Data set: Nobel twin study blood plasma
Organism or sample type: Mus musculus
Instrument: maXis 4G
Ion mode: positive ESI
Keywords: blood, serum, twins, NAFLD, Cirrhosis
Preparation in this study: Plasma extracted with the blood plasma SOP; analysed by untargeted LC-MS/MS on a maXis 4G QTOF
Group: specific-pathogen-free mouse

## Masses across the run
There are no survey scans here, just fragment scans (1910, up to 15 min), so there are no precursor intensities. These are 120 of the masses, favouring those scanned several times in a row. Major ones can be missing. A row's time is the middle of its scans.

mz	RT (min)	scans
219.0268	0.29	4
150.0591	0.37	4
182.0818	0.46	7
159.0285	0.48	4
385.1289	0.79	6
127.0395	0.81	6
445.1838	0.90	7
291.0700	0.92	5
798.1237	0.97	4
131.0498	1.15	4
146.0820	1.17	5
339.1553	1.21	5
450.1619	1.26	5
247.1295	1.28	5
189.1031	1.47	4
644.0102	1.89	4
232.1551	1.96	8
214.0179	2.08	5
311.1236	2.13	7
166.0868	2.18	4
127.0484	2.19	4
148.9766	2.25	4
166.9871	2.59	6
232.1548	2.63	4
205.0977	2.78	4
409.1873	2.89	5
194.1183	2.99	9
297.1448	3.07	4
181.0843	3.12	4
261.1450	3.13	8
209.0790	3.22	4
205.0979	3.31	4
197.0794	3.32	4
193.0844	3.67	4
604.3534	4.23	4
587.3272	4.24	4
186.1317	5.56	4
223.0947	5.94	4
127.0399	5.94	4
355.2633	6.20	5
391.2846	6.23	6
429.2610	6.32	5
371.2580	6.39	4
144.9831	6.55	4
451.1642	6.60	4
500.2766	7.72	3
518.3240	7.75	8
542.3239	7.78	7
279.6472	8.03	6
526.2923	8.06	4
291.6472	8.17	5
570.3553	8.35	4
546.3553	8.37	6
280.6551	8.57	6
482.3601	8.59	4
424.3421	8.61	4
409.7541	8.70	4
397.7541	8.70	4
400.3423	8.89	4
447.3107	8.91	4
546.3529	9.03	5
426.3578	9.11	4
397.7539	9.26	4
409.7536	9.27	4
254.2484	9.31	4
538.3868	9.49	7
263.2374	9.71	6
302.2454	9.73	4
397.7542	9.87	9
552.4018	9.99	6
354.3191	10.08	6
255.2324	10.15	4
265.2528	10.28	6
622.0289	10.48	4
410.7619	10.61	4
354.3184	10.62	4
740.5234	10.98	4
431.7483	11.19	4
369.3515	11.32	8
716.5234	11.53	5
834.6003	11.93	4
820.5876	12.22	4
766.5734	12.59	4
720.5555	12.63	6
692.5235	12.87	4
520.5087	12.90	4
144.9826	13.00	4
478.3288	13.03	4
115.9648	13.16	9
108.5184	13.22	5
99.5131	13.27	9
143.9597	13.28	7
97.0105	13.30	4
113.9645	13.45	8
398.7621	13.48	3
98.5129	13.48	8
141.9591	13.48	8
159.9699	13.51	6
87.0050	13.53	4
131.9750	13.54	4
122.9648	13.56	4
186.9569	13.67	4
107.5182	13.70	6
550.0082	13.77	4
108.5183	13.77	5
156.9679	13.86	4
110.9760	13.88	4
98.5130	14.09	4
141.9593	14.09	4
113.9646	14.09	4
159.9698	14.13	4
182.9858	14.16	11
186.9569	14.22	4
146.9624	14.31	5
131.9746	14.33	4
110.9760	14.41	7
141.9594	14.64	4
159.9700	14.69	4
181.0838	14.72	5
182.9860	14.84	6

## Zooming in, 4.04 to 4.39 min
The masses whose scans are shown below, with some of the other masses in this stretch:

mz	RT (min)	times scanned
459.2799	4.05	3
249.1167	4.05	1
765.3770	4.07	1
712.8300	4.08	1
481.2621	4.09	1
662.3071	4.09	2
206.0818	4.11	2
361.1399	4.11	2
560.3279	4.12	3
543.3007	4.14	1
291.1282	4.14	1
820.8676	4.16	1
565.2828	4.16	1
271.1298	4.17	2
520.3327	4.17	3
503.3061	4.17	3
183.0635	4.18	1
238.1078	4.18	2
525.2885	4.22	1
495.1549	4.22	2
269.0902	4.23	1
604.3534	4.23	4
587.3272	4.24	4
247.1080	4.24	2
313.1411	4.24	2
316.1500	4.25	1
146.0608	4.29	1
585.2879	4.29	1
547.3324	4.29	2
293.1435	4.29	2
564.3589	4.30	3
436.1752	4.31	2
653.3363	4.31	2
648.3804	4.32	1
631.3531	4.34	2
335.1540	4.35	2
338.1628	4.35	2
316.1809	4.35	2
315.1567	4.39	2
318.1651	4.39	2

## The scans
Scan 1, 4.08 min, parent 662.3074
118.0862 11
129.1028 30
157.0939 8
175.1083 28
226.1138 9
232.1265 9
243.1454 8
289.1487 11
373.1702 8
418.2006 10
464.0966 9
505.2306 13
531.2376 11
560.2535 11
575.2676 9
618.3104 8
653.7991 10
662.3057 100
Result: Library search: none. No confident formula. Small ions: 129.1028 C6H13N2O+, 118.0862 C5H12NO2+.

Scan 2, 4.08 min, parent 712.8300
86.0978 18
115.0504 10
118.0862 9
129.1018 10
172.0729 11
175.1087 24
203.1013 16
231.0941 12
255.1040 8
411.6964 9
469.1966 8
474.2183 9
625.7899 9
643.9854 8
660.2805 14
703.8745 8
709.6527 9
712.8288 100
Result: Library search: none. No confident formula. Small ions: 118.0862 C5H12NO2+, 115.0504 C4H7N2O2+.

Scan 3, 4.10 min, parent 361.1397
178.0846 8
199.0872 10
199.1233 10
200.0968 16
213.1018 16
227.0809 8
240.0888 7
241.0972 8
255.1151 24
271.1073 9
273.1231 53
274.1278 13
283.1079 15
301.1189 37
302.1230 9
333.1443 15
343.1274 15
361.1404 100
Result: Likely formula C18H20N2O6 ([M+H]+, ion C18H21N2O6+).
Peaks:
  361.1404 = precursor
  333.1443 = C17H21N2O5+ (loss of CO)
  301.1189 = C16H17N2O4+ (loss of C2H4O2)
  283.1079 = C16H15N2O3+ (loss of C2H6O3)
  271.1073 = C12H17NO6+•
  255.1151 = C15H15N2O2+
  241.0972 = C14H13N2O2+
  240.0888 = C11H14NO5+
  199.1233 = C13H15N2+
  199.0872 = C12H11N2O+
Ranked candidates for C18H20N2O6 [M+H]+:
  0.09 CC1=C(CCC(=O)O)C(=Cc2[nH]c(C=O)c(C)c2CCC(=O)O)NC1=O (in silico)
  0.03 Cc1c(-c2[nH]c(C=O)c(CCC(=O)O)c2C)[nH]c(C=O)c1CCC(=O)O (in silico)
  0.03 Cc1c(C=O)[nH]c(-c2[nH]c(C=O)c(C)c2CCC(=O)O)c1CCC(=O)O (in silico)
  0.85 something else

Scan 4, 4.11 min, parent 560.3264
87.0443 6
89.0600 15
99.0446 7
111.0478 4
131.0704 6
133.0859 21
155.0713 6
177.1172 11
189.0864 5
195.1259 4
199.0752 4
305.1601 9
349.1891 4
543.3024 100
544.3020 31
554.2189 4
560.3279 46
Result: Tentative composition C24H50NO13+.
Peaks:
  560.3279 = precursor
  543.3024 = C24H47O13+ (loss of NH3)
  305.1601 = C14H25O7+
  199.0752 = C13H11O2+
  155.0713 = C8H11O3+
  133.0859 = C6H13O3+
  131.0704 = C6H11O3+
  99.0446 = C5H7O2+
  89.0600 = C4H9O2+
  87.0443 = C4H7O2+
Ranked candidates for C24H46O13 [M+NH4]+:
  0.09 OCCOCCOCCOCCOCCOC1COC2C(OCCOCCOCCOCCO)COC12 (in silico)
  0.04 OCCOCCOCCOCCOCCOC=COC=COCCOCCOCCOCCOCCO (in silico)
  0.03 O=C(O)CCCCC(=O)OCCOCCOCCOCCOCCOCCOCCOCCOCCO
  0.84 something else

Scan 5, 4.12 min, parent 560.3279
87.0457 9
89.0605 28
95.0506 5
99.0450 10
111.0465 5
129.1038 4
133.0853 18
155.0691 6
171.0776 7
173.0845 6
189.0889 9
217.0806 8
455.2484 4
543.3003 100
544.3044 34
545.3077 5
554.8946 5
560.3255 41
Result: Ion formula C24H50NO13+; adduct and structure open. This scan alone may not settle the call.

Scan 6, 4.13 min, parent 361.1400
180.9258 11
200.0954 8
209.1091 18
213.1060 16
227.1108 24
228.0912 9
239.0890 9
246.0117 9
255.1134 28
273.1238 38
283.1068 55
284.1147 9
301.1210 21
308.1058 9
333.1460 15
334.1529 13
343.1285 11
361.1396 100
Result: Tentative composition C18H21N2O6+.

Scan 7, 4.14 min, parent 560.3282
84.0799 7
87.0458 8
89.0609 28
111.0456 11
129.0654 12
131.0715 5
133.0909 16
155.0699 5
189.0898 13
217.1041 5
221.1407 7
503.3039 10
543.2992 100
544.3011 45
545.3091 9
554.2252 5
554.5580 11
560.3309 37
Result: Ion formula C24H50NO13+; adduct and structure open. This scan alone may not settle the call.

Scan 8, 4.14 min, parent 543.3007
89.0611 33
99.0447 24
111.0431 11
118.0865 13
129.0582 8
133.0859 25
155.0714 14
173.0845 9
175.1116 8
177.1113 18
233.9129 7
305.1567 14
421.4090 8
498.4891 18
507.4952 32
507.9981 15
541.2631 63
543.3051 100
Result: Tentative composition C24H47O13+. This scan alone may not settle the call.

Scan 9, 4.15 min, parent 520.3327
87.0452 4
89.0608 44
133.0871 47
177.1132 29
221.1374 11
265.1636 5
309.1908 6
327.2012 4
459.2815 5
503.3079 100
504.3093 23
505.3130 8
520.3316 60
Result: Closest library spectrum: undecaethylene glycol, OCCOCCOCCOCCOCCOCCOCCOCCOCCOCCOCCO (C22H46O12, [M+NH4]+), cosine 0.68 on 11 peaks; too weak to name it. No confident formula. Neutral losses: NH3 to 503.3079. Small ions: 133.0871 C6H13O3+, 89.0608 C4H9O2+. Commonly read as 133.0871 (polyethylene glycol unit), 89.0608 (polyethylene glycol unit), though other structures fit.

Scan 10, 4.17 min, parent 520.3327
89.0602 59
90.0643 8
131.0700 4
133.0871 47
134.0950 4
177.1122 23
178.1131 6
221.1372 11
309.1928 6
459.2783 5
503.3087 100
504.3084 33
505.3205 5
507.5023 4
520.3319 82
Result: [M+NH4]+ of C22H46O12, probably undecaethylene glycol, OCCOCCOCCOCCOCCOCCOCCOCCOCCOCCOCCO. This scan alone may not settle the call.
Peaks:
  520.3319 = precursor
  503.3087 = C22H47O12+ (loss of NH3)
  177.1122 = C8H17O4+
  133.0871 = C6H13O3+
  131.0700 = C6H11O3+
  89.0602 = C4H9O2+
Ranked candidates for C22H46O12 [M+NH4]+:
  0.78 undecaethylene glycol, OCCOCCOCCOCCOCCOCCOCCOCCOCCOCCOCCO
  0.22 something else

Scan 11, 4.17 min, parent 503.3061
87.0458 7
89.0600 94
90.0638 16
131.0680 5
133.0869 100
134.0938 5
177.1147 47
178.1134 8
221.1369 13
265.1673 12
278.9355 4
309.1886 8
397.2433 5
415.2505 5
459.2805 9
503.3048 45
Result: Elutes with scan 10, and the two masses fit one molecule, C22H46O12, as [M+NH4]+ there and [M+H]+ here. [M+H]+ of C22H46O12, probably undecaethylene glycol, OCCOCCOCCOCCOCCOCCOCCOCCOCCOCCOCCO. This scan alone may not settle the call.
Peaks:
  503.3048 = precursor
  459.2805 = C20H43O11+ (loss of C2H4O)
  397.2433 = C18H37O9+
  133.0869 = C6H13O3+
  89.0600 = C4H9O2+
Ranked candidates for C22H46O12 [M+H]+:
  0.78 undecaethylene glycol, OCCOCCOCCOCCOCCOCCOCCOCCOCCOCCOCCO
  0.22 something else

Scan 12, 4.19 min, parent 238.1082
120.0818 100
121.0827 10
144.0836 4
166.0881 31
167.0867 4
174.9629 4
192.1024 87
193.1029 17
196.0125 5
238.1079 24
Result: Likely formula C12H15NO4 ([M+H]+, ion C12H16NO4+). Likely class: Carboxylic acids and derivatives. This scan alone may not settle the call.
Peaks:
  238.1079 = precursor
  192.1024 = C11H14NO2+ (loss of CH2O2)
  120.0818 = C8H10N+
Ranked candidates for C12H15NO4 [M+H]+:
  0.28 N-lactoyl-phenylalanine, CC(O)C(=O)NC(Cc1ccccc1)C(=O)O
  0.72 something else

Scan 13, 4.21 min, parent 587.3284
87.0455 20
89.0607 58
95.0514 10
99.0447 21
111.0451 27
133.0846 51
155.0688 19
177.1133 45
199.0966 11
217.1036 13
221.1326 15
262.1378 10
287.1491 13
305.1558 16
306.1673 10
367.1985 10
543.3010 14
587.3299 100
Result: Tentative composition C26H51O14+.
Peaks:
  587.3299 = precursor
  543.3010 = C24H47O13+ (loss of C2H4O)
  367.1985 = C16H31O9+
  305.1558 = C21H21O2+
  287.1491 = C14H23O6+
  221.1326 = C17H17+
  199.0966 = C10H15O4+
  177.1133 = C8H17O4+
  111.0451 = C6H7O2+
  99.0447 = C5H7O2+
  89.0607 = C4H9O2+

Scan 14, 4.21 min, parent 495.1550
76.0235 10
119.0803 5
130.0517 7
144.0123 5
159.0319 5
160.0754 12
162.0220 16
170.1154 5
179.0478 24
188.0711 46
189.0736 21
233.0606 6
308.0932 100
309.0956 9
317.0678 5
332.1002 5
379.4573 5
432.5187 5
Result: Tentative composition C21H27N4O8S+. Likely class: Carboxylic acids and derivatives.
Peaks:
  317.0678 = C16H13O7+
  188.0711 = C11H10NO2+
  144.0123 = C5H6NO2S+

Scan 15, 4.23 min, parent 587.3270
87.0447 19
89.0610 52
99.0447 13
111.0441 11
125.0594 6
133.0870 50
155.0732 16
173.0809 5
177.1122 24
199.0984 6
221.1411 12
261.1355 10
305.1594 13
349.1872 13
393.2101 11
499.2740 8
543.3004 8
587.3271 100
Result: Tentative composition C26H51O14+.
Peaks:
  587.3271 = precursor
  349.1872 = C16H29O8+
  305.1594 = C14H25O7+
  261.1355 = C12H21O6+
  177.1122 = C8H17O4+
  173.0809 = C8H13O4+
  133.0870 = C6H13O3+
  125.0594 = C7H9O2+
  111.0441 = C6H7O2+
  99.0447 = C5H7O2+
  89.0610 = C4H9O2+
  87.0447 = C4H7O2+

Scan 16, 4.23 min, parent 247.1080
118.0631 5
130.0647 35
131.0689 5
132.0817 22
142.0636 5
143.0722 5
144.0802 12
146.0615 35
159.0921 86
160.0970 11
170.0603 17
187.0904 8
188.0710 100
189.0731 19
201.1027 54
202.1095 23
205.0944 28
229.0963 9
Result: Level 2: N-Acetyltryptophan | C13H14N2O3 | [M+H]+ | CC(=O)NC(Cc1c[nH]c2ccccc12)C(=O)O. Compound class: Carboxylic acids and derivatives.
Peaks:
  201.1027 = C12H13N2O+ (loss of CH2O2)
  188.0710 = C11H10NO2+ (loss of C2H5NO)
  170.0603 = C11H8NO+ (loss of C2H7NO2)
  159.0921 = C10H11N2+ tryptophan immonium
  146.0615 = C9H8NO+
  132.0817 = C9H10N+
  130.0647 = C9H8N+ indolylmethyl (quinolinium)

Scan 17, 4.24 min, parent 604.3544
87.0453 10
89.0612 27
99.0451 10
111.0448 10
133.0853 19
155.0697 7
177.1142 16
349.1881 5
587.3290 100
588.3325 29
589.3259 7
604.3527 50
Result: Likely formula C26H50O14 ([M+NH4]+, ion C26H54NO14+). This scan alone may not settle the call.
Peaks:
  604.3527 = precursor
  587.3290 = C26H51O14+ (loss of NH3)
  111.0448 = C6H7O2+
  99.0451 = C5H7O2+
  87.0453 = C4H7O2+
Ranked candidates for C26H50O14 [M+NH4]+:
  0.08 OCCOCCOCCOCCOCCOC1COC2C(OCCOCCOCCOCCOCCO)COC12 (in silico)
  0.03 O=C(CCCCC(=O)OCCOCCOCCOCCOCCO)OCCOCCOCCOCCOCCO (in silico)
  0.89 something else

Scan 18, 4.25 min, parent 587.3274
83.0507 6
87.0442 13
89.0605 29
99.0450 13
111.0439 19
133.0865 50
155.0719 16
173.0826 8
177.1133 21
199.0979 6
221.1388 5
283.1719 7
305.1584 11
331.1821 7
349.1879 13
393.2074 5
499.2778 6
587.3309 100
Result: Comes out with scan 17, and the two masses fit one molecule, C26H50O14, as [M+NH4]+ there and [M+H]+ here. The ion is then C26H51O14+.
Peaks:
  587.3309 = precursor
  499.2778 = C22H43O12+ (loss of C4H8O2)
  349.1879 = C16H29O8+
  221.1388 = C10H21O5+
  199.0979 = C10H15O4+
  177.1133 = C8H17O4+
  155.0719 = C8H11O3+
  133.0865 = C6H13O3+
  111.0439 = C6H7O2+
  99.0450 = C5H7O2+
  89.0605 = C4H9O2+
  87.0442 = C4H7O2+

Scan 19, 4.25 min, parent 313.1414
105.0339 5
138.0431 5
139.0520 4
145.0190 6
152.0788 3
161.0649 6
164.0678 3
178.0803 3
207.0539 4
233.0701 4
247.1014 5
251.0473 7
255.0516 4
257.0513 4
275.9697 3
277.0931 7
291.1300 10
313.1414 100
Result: Tentative composition C17H22NaO4+. This ion alone may not settle the call.

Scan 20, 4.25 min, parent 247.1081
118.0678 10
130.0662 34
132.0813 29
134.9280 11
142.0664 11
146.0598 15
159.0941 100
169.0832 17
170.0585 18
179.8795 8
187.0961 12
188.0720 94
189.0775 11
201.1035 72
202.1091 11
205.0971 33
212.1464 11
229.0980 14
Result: Ion formula C13H15N2O3+; adduct and structure open. This scan alone may not settle the call.
Peaks:
  229.0980 = C13H13N2O2+ (loss of H2O)
  205.0971 = C11H13N2O2+ (loss of C2H2O)
  201.1035 = C12H13N2O+ (loss of CH2O2)
  188.0720 = C11H10NO2+ (loss of C2H5NO)
  146.0598 = C9H8NO+
  142.0664 = C10H8N+
  132.0813 = C9H10N+
  130.0662 = C9H8N+

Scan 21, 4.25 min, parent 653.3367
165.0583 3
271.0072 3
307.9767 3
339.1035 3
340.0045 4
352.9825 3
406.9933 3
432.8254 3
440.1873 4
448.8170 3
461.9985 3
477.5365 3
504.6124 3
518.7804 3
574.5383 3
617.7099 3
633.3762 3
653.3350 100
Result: Ion formula C28H54NaO15+; adduct and structure open. This ion alone may not settle the call.

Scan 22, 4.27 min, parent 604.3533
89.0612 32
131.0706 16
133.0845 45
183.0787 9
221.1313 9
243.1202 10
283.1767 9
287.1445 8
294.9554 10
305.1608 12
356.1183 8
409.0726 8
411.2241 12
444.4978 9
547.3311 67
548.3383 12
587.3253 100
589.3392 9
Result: Ion formula C26H54NO14+; adduct and structure open. This scan alone may not settle the call.

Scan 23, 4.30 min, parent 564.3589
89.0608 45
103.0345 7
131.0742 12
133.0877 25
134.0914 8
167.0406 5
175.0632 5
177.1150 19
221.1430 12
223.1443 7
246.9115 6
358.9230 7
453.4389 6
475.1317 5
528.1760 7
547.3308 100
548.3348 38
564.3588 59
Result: Ion formula C24H54NO13+; adduct and structure open. This scan alone may not settle the call.

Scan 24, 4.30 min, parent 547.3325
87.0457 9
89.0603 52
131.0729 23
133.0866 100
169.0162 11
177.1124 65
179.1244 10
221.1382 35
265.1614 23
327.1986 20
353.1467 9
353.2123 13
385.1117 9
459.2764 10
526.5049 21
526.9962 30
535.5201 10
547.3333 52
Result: [M+H]+ of C24H50O13, probably dodecaethylene glycol, OCCOCCOCCOCCOCCOCCOCCOCCOCCOCCOCCOCCO. Likely class: Organooxygen compounds.
Peaks:
  547.3333 = precursor
  177.1124 = C8H17O4+
  133.0866 = C6H13O3+
  89.0603 = C4H9O2+
Ranked candidates for C24H50O13 [M+H]+:
  0.78 dodecaethylene glycol, OCCOCCOCCOCCOCCOCCOCCOCCOCCOCCOCCOCCO
  0.12 OCCOCCOCCOCCOCCOCCCCOCCOCCOCCOCCOCCOO
  0.03 COC(COCCOCCOCCOCCOCCOCCOCCOCCOCCOCCO)OC
  0.07 something else

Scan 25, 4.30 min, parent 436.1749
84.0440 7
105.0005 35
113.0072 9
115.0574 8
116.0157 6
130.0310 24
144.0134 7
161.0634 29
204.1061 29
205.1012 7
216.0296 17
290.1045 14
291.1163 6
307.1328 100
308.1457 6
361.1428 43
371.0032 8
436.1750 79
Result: Likely formula C17H29N3O8S ([M+H]+, ion C17H30N3O8S+). Likely class: Carboxylic acids and derivatives.
Peaks:
  436.1750 = precursor
  361.1428 = C15H25N2O6S+ (loss of C2H5NO2)
  308.1457 = C11H22N3O7+
  307.1328 = C12H23N2O5S+
  291.1163 = C15H19N2O2S+
  290.1045 = C15H16NO5+
  204.1061 = C9H18NO2S+
  161.0634 = C7H13O2S+
  115.0574 = C6H11S+
  105.0005 = C3H5O2S+
  84.0440 = C4H6NO+
Ranked candidates for C17H29N3O8S [M+H]+:
  0.22 CCCCOC(=O)CCSCC(NC(=O)CCC(N)C(=O)O)C(=O)NCC(=O)O (in silico)
  0.78 something else

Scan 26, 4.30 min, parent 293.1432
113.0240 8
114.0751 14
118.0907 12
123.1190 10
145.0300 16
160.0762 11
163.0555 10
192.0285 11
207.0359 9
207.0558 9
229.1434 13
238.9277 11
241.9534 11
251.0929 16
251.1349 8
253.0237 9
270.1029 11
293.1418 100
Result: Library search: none. No confident formula. Neutral losses: C2H2O to 251.1349.

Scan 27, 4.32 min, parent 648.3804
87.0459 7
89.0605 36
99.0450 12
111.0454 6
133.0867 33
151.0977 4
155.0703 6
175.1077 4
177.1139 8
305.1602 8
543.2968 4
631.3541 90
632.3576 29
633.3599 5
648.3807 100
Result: Likely formula C28H54O15 ([M+NH4]+, ion C28H58NO15+).
Peaks:
  648.3807 = precursor
  631.3541 = C28H55O15+ (loss of NH3)
  305.1602 = C14H25O7+
  155.0703 = C8H11O3+
  151.0977 = C6H15O4+
  133.0867 = C6H13O3+
  111.0454 = C6H7O2+
  99.0450 = C5H7O2+
  89.0605 = C4H9O2+
Ranked candidates for C28H54O15 [M+NH4]+:
  0.08 OCCOCCOCCOCCOCCOCCOC1COC2C(OCCOCCOCCOCCOCCO)COC12 (in silico)
  0.05 O=C(O)CCCCC(=O)OCCOCCOCCOCCOCCOCCOCCOCCOCCOCCOCCO
  0.87 something else

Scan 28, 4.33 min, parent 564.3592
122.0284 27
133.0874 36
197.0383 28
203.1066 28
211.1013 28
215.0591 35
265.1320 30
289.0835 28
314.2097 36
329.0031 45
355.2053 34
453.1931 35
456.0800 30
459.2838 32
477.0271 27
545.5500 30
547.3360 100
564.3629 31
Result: Comes out with scan 24, and together they fit one molecule, C24H50O13, as [M+H]+ there and [M+NH4]+ here. So this ion is probably C24H54NO13+.

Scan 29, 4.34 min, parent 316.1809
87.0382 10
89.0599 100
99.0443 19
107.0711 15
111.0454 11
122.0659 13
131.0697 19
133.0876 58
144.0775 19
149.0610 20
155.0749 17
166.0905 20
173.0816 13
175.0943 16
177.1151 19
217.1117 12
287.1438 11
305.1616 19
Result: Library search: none. No confident formula. Small ions: 144.0775 C5H10N3O2+, 107.0711 C4H11O3+, 99.0443 C5H7O2+, 89.0599 C4H9O2+. Commonly read as 89.0599 (polyethylene glycol unit), though other structures fit.

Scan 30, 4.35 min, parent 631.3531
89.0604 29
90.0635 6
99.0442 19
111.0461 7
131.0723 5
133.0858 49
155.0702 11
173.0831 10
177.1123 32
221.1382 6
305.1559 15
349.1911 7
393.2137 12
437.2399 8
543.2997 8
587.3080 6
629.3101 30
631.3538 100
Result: Comes out with scan 27, and together they fit one molecule, C28H54O15, as [M+NH4]+ there and [M+H]+ here. The ion is then C28H55O15+.
Peaks:
  631.3538 = precursor
  437.2399 = C20H37O10+
  393.2137 = C18H33O9+
  305.1559 = C21H21O2+
  177.1123 = C8H17O4+
  155.0702 = C8H11O3+
  133.0858 = C6H13O3+
  99.0442 = C5H7O2+
  89.0604 = C4H9O2+
Ranked candidates for C28H54O15 [M+H]+:
  0.05 OCCOCCOCCOCCOCCOCCOC1COC2C(OCCOCCOCCOCCOCCO)COC12 (in silico)
  0.04 O=C(O)CCCCC(=O)OCCOCCOCCOCCOCCOCCOCCOCCOCCOCCOCCO
  0.03 O=C(CCCCC(=O)OCCOCCOCCOCCOCCOCCO)OCCOCCOCCOCCOCCO (in silico)
  0.88 something else

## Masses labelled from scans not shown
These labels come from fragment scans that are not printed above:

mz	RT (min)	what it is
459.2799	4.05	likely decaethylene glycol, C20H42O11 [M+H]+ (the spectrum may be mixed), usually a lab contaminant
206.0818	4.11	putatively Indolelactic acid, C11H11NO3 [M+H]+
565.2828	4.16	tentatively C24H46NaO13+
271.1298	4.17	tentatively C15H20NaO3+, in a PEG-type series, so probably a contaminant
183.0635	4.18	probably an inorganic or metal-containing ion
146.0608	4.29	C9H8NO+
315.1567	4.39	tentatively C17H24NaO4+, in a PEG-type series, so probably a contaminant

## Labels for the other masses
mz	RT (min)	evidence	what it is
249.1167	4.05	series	likely a PEG-type polymer or detergent, one of a series 44.026 Da apart in neutral mass
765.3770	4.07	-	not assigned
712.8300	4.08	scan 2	not assigned
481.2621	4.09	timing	probably [M+Na]+ of the molecule that gives 459.2799 (likely decaethylene glycol), usually a lab contaminant
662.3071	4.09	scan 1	not assigned
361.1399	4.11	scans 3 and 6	probably C18H20N2O6 [M+H]+
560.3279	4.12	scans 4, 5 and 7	tentatively C24H50NO13+, in a PEG-type series, so probably a contaminant
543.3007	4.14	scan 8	tentatively C24H47O13+, in a PEG-type series, so probably a contaminant
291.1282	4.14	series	likely a PEG-type polymer or detergent, one of a series 44.026 Da apart in neutral mass
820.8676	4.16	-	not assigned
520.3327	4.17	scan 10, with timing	probably [M+NH4]+ of the molecule that gives 503.3061 (likely undecaethylene glycol), usually a lab contaminant
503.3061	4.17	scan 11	likely undecaethylene glycol, C22H46O12 [M+H]+, usually a lab contaminant
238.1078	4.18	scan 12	probably C12H15NO4 [M+H]+
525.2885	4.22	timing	probably [M+Na]+ of the molecule that gives 503.3061 (likely undecaethylene glycol), usually a lab contaminant
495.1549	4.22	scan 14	tentatively C21H27N4O8S+
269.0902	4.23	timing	probably [M+Na]+ of the molecule that gives 247.1080 (putatively N-Acetyltryptophan)
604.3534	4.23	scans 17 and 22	probably C26H50O14 [M+NH4]+, in a PEG-type series, so probably a contaminant
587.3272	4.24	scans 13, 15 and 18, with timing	probably [M+H]+ of the molecule that gives 604.3534 (C26H50O14), in a PEG-type series, so probably a contaminant
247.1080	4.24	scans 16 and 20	putatively N-Acetyltryptophan, C13H14N2O3 [M+H]+
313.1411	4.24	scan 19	tentatively C17H22NaO4+, in a PEG-type series, so probably a contaminant
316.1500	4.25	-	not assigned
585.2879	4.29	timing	probably [M+K]+ of the molecule that gives 547.3324 (likely dodecaethylene glycol), usually a lab contaminant
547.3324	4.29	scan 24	likely dodecaethylene glycol, C24H50O13 [M+H]+, usually a lab contaminant
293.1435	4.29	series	likely a PEG-type polymer or detergent, one of a series 44.026 Da apart in neutral mass
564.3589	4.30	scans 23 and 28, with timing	probably [M+NH4]+ of the molecule that gives 547.3324 (likely dodecaethylene glycol), usually a lab contaminant
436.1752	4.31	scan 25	probably C17H29N3O8S [M+H]+
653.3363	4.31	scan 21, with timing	probably [M+Na]+ of the molecule that gives 631.3531 (C28H54O15), in a PEG-type series, so probably a contaminant
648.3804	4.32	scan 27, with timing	probably [M+NH4]+ of the molecule that gives 631.3531 (C28H54O15), in a PEG-type series, so probably a contaminant
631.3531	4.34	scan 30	probably C28H54O15 [M+H]+, in a PEG-type series, so probably a contaminant
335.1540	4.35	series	likely a PEG-type polymer or detergent, one of a series 44.026 Da apart in neutral mass
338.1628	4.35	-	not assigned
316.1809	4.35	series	likely a PEG-type polymer or detergent, one of a series 44.026 Da apart in neutral mass
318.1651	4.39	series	likely a PEG-type polymer or detergent, one of a series 44.026 Da apart in neutral mass

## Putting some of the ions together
- At 4.05 min, 2 masses probably come from one molecule, likely decaethylene glycol (C20H42O11), usually a lab contaminant: 459.2799 [M+H]+ and 481.2621 [M+Na]+.
- At 4.17 min, 3 masses probably come from one molecule, likely undecaethylene glycol (C22H46O12), usually a lab contaminant: 503.3061 [M+H]+, 525.2885 [M+Na]+ and 520.3327 [M+NH4]+.
- At 4.23 min, 2 masses probably come from one molecule, C26H50O14, in a PEG-type series, so probably a contaminant: 604.3534 [M+NH4]+ and 587.3272 [M+H]+.
- At 4.24 min, 2 masses probably come from one molecule, putatively N-Acetyltryptophan (C13H14N2O3): 247.1080 [M+H]+ and 269.0902 [M+Na]+.
- At 4.29 min, 3 masses probably come from one molecule, likely dodecaethylene glycol (C24H50O13), usually a lab contaminant: 547.3324 [M+H]+, 564.3589 [M+NH4]+ and 585.2879 [M+K]+.
- At 4.34 min, 3 masses probably come from one molecule, C28H54O15, in a PEG-type series, so probably a contaminant: 631.3531 [M+H]+, 653.3363 [M+Na]+ and 648.3804 [M+NH4]+.